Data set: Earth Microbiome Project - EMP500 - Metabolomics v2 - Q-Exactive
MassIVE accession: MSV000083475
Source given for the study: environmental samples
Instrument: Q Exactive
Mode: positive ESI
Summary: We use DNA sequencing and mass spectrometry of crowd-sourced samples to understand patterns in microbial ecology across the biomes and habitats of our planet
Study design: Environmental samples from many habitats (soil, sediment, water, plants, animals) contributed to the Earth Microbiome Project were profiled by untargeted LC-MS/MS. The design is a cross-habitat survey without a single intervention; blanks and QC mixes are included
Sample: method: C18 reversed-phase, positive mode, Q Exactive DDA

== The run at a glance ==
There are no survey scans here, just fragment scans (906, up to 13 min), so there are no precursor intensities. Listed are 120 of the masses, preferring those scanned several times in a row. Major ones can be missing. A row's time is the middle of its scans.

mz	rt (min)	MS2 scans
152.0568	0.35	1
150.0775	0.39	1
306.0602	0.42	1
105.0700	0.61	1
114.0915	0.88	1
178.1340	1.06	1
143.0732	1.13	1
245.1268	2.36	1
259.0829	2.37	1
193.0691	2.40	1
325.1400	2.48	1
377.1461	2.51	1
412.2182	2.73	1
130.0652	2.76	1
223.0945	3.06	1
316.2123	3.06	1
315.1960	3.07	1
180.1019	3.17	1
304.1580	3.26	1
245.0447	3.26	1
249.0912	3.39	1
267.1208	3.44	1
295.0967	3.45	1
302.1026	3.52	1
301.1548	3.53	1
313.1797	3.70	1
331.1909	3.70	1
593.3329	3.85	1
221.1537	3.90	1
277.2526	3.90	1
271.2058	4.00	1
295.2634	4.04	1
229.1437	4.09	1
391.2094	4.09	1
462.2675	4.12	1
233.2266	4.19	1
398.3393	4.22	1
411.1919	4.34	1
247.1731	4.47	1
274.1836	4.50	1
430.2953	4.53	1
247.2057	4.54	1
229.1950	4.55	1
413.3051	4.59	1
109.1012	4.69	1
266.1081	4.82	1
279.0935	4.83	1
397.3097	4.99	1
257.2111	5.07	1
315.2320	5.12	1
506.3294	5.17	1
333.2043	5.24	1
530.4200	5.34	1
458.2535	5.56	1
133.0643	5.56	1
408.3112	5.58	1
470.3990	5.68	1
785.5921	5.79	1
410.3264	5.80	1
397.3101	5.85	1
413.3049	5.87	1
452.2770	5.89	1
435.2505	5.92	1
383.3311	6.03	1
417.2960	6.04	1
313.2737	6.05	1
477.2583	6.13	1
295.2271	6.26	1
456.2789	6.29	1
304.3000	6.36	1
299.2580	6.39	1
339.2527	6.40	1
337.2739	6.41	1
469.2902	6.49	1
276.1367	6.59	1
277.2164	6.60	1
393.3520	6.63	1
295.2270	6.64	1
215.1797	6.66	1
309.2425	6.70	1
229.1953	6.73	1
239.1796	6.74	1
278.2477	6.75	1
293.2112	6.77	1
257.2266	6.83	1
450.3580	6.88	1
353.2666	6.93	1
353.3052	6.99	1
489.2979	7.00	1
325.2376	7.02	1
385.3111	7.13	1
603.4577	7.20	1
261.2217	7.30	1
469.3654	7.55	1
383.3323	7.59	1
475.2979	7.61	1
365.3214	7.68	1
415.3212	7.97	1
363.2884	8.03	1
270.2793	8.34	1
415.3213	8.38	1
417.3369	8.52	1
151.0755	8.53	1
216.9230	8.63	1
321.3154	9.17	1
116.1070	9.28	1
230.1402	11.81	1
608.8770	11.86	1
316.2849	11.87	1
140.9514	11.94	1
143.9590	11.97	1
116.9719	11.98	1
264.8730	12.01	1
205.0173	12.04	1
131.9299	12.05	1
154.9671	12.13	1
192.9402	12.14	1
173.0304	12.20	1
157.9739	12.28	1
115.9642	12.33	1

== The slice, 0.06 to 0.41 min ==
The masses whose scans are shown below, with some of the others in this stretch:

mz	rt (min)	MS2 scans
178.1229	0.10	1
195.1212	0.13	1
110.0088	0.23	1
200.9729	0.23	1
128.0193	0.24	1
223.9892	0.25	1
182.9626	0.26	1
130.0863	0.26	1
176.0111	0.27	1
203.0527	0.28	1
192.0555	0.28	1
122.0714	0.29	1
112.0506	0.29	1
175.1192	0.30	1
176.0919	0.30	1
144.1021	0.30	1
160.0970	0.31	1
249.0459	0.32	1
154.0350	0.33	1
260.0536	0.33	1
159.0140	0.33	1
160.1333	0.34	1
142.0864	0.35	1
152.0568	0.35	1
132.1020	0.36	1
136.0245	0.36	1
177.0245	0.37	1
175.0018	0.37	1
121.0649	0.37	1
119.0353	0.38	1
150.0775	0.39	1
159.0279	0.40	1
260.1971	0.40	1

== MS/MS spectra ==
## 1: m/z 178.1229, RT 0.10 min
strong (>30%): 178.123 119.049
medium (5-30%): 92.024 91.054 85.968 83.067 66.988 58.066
Composition C11H16NO+; not identified further.
Chance of each structure for C11H16NO [M]+:
- (3-formylphenyl)methyl-trimethylazanium, C[N+](C)(C)Cc1cccc(C=O)c1: 0.34
- (2-formylphenyl)methyl-trimethylazanium, C[N+](C)(C)Cc1ccccc1C=O: 0.27
- trimethyl(phenacyl)azanium, C[N+](C)(C)CC(=O)c1ccccc1: 0.16
- (4-formylphenyl)methyl-trimethylazanium, C[N+](C)(C)Cc1ccc(C=O)cc1: 0.04
- none of these: 0.19
Assigned peaks:
- 178.123: C11H16NO+ precursor
- 119.049: C8H7O+ (C3H9N lost)
- 91.054: C7H7+ (C4H9NO lost)
- 58.066: C3H8N+

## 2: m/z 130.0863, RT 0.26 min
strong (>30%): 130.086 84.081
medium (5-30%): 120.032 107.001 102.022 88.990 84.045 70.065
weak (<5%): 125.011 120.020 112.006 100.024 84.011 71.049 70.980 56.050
Likely formula C6H11NO2 ([M+H]+, ion C6H12NO2+).
Chance of each structure for C6H11NO2 [M+H]+:
- Pipecolic acid, O=C(O)C1CCCCN1: 0.12
- cycloleucine, NC1(C(=O)O)CCCC1: 0.05
- 2-iminohexanoic acid, CCCCC(=N)C(=O)O: 0.03
- none of these: 0.80
Assigned peaks:
- 130.086: C6H12NO2+ precursor
- 84.081: C5H10N+ (CH2O2 lost)
- 84.045: C4H6NO+ (C2H6O lost)
- 70.065: C4H8N+ (C2H4O2 lost)

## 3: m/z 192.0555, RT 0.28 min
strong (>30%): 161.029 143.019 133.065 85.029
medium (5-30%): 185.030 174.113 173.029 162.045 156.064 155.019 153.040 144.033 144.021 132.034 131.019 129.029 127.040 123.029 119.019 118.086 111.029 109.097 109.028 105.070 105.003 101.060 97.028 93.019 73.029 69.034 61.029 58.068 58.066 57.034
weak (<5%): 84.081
Mass differences fit C2H4O2 to 132.034. By mass alone: 118.086 C5H12NO2+, 101.060 C5H9O2+, 85.029 C4H5O2+, 73.029 C3H5O2+, 69.034 C4H5O+, 61.029 C2H5O2+, 58.066 C3H8N+, 57.034 C3H5O+.

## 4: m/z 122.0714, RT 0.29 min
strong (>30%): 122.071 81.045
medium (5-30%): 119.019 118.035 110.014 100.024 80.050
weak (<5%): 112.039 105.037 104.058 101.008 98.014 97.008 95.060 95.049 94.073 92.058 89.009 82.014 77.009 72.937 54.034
Composition C6H8N3+; not identified further.
Assigned peaks:
- 122.071: C6H8N3+ precursor
- 81.045: C4H5N2+ (C2H3N lost)
- 80.050: C5H6N+ (CH2N2 lost)
- 54.034: C3H4N+ (C3H4N2 lost)

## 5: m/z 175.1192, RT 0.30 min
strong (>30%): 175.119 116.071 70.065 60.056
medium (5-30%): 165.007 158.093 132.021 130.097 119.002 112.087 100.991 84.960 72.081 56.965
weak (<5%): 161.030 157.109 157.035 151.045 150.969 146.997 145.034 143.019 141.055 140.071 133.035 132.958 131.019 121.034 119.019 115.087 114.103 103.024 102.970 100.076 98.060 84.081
Level 2: Arginine | C6H14N4O2 | [M+H]+ | N=C(N)NCCCC(N)C(=O)O.
Assigned peaks:
- 175.119: C6H15N4O2+ precursor
- 158.093: C6H12N3O2+ (NH3 lost)
- 157.109: C6H13N4O+ (H2O lost)
- 130.097: C5H12N3O+ (CH3NO lost)
- 116.071: C5H10NO2+ (piece *CCCC(N)C(=O)O)
- 115.087: C5H11N2O+ (CH4N2O lost)
- 114.103: C5H12N3+ (CH3NO2 lost)
- 112.087: C5H10N3+ (CH5NO2 lost)
- 72.081: C4H10N+
- 70.065: C4H8N+

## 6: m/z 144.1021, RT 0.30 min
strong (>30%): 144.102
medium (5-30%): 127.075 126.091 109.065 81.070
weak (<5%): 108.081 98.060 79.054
Composition C7H14NO2+; not identified further.
Assigned peaks:
- 144.102: C7H14NO2+ precursor
- 127.075: C7H11O2+ (NH3 lost)
- 126.091: C7H12NO+ (H2O lost)
- 109.065: C7H9O+ (H2O + NH3 lost)
- 108.081: C7H10N+ (2 H2O lost)
- 98.060: C5H8NO+ (C2H6O lost)
- 81.070: C6H9+ (CH5NO2 lost)
- 79.054: C6H7+

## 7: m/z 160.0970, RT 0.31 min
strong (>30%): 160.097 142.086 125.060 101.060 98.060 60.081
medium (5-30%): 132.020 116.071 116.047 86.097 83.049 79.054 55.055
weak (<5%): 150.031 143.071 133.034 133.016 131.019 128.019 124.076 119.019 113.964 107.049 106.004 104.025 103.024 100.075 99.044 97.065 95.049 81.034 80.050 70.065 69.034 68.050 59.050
Likely formula C7H13NO3 ([M+H]+, ion C7H14NO3+).
Assigned peaks:
- 160.097: C7H14NO3+ precursor
- 142.086: C7H12NO2+ (H2O lost)
- 125.060: C7H9O2+ (H2O + NH3 lost)
- 124.076: C7H10NO+ (2 H2O lost)
- 116.071: C5H10NO2+ (C2H4O lost)
- 107.049: C7H7O+ (2 H2O + NH3 lost)
- 101.060: C5H9O2+ (C2H5NO lost)
- 98.060: C5H8NO+ (C2H6O2 lost)
- 86.097: C5H12N+ (C2H2O3 lost)
- 83.049: C5H7O+ (C2H7NO2 lost)
- 79.054: C6H7+
- 60.081: C3H10N+
- 55.055: C4H7+

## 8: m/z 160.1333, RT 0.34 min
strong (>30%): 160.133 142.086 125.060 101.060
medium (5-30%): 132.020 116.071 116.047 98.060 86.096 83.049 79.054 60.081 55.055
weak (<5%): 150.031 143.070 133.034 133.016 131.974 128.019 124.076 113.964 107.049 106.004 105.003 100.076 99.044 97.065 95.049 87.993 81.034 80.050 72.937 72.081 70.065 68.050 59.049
Composition C8H18NO2+; not identified further.
Assigned peaks:
- 160.133: C8H18NO2+ precursor
- 116.071: C5H10NO2+ (C3H8 lost)
- 101.060: C5H9O2+ (C3H9N lost)
- 98.060: C5H8NO+
- 86.096: C5H12N+ (C3H6O2 lost)
- 83.049: C5H7O+
- 79.054: C6H7+
- 60.081: C3H10N+
- 55.055: C4H7+

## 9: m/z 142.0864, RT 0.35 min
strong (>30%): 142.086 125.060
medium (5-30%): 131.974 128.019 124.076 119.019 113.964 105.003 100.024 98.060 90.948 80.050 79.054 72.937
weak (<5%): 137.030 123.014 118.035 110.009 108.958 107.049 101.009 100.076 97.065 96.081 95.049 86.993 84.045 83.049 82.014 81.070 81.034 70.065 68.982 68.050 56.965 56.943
Elutes with scan 7, and together they fit one molecule, C7H13NO3, as [M+H]+ there and [M+H-H2O]+ here. That would make the ion C7H12NO2+.
Assigned peaks:
- 142.086: C7H12NO2+ precursor
- 125.060: C7H9O2+ (NH3 lost)
- 124.076: C7H10NO+ (H2O lost)
- 107.049: C7H7O+ (H2O + NH3 lost)
- 98.060: C5H8NO+ (C2H4O lost)
- 97.065: C6H9O+ (CH3NO lost)
- 96.081: C6H10N+ (CH2O2 lost)
- 95.049: C6H7O+ (CH5NO lost)
- 84.045: C4H6NO+ (C3H6O lost)
- 83.049: C5H7O+ (C2H5NO lost)
- 81.070: C6H9+ (CH3NO2 lost)
- 80.050: C5H6N+ (C2H6O2 lost)
- 79.054: C6H7+ (CH5NO2 lost)
- 70.065: C4H8N+ (C3H4O2 lost)
- 68.050: C4H6N+ (C3H6O2 lost)

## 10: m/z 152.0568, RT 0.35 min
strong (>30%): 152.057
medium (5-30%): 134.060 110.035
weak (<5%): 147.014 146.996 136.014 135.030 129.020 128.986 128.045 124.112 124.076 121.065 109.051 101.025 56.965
Composition C5H6N5O+; not identified further.

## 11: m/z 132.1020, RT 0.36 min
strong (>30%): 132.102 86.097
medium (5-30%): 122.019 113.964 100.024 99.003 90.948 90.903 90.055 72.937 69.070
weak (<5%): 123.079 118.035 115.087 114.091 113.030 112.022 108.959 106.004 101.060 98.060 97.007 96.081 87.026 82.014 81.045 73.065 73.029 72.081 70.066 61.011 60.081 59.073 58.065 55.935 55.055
Composition C6H14NO2+; not identified further. May be an in-source fragment.
Assigned peaks:
- 132.102: C6H14NO2+ precursor
- 90.055: C3H8NO2+ (C3H6 lost)
- 86.097: C5H12N+ (CH2O2 lost)
- 69.070: C5H9+ (CH5NO2 lost)

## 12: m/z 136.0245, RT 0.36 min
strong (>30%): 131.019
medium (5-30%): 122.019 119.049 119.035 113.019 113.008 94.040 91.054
No annotation.

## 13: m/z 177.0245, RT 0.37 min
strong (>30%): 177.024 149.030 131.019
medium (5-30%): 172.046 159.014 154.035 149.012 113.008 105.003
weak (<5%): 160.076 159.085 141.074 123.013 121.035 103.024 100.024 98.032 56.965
Mass differences fit H2O to 159.014, CO to 149.030, CH2O2 to 131.019.

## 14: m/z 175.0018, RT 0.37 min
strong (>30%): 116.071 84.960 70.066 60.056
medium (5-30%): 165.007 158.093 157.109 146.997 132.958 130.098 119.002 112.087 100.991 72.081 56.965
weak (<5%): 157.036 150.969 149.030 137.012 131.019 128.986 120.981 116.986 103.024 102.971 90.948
Ion formula probably C5H4KN4O+. Another ion of the same compound would help confirm this. Much of the strong signal is not assigned to this ion.

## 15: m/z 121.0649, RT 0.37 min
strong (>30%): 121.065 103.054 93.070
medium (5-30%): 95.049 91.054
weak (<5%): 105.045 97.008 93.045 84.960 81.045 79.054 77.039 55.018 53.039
Composition C8H9O+; not identified further.
Assigned peaks:
- 121.065: C8H9O+ precursor
- 103.054: C8H7+ (H2O lost)
- 95.049: C6H7O+ (C2H2 lost)
- 93.070: C7H9+ (CO lost)
- 91.054: C7H7+ (CH2O lost)
- 53.039: C4H5+ (C4H4O lost)

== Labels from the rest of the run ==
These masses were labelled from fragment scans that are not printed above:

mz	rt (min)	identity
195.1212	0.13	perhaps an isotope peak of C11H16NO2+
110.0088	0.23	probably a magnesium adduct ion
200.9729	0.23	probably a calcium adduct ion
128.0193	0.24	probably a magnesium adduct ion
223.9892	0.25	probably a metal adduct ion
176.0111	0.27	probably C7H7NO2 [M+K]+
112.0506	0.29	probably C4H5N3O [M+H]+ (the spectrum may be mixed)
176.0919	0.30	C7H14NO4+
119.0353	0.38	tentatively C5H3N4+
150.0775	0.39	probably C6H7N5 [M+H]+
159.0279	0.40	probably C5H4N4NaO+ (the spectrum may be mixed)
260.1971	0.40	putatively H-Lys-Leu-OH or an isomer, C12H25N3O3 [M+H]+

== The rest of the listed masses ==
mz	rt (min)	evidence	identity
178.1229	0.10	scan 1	C11H16NO+
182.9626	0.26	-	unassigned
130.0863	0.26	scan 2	probably C6H11NO2 [M+H]+
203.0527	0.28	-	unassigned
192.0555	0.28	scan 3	unassigned
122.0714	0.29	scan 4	C6H8N3+
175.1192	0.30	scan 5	putatively Arginine, C6H14N4O2 [M+H]+
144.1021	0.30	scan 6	C7H14NO2+
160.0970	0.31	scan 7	probably C7H13NO3 [M+H]+
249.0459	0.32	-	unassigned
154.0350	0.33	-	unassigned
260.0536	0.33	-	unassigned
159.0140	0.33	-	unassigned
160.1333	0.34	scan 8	C8H18NO2+
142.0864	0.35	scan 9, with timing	probably [M+H-H2O]+ of the molecule that gives 160.0970 (C7H13NO3)
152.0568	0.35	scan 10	probably C5H6N5O+
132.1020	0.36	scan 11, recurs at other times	C6H14NO2+ (perhaps background, or a peak's tail)
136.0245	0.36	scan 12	unassigned
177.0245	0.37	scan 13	unassigned
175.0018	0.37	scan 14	tentatively C5H4KN4O+ (the spectrum may be mixed)
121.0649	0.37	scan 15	C8H9O+

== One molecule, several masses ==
- At 0.31 min, 2 masses probably come from one molecule, C7H13NO3: 160.0970 [M+H]+ and 142.0864 [M+H-H2O]+.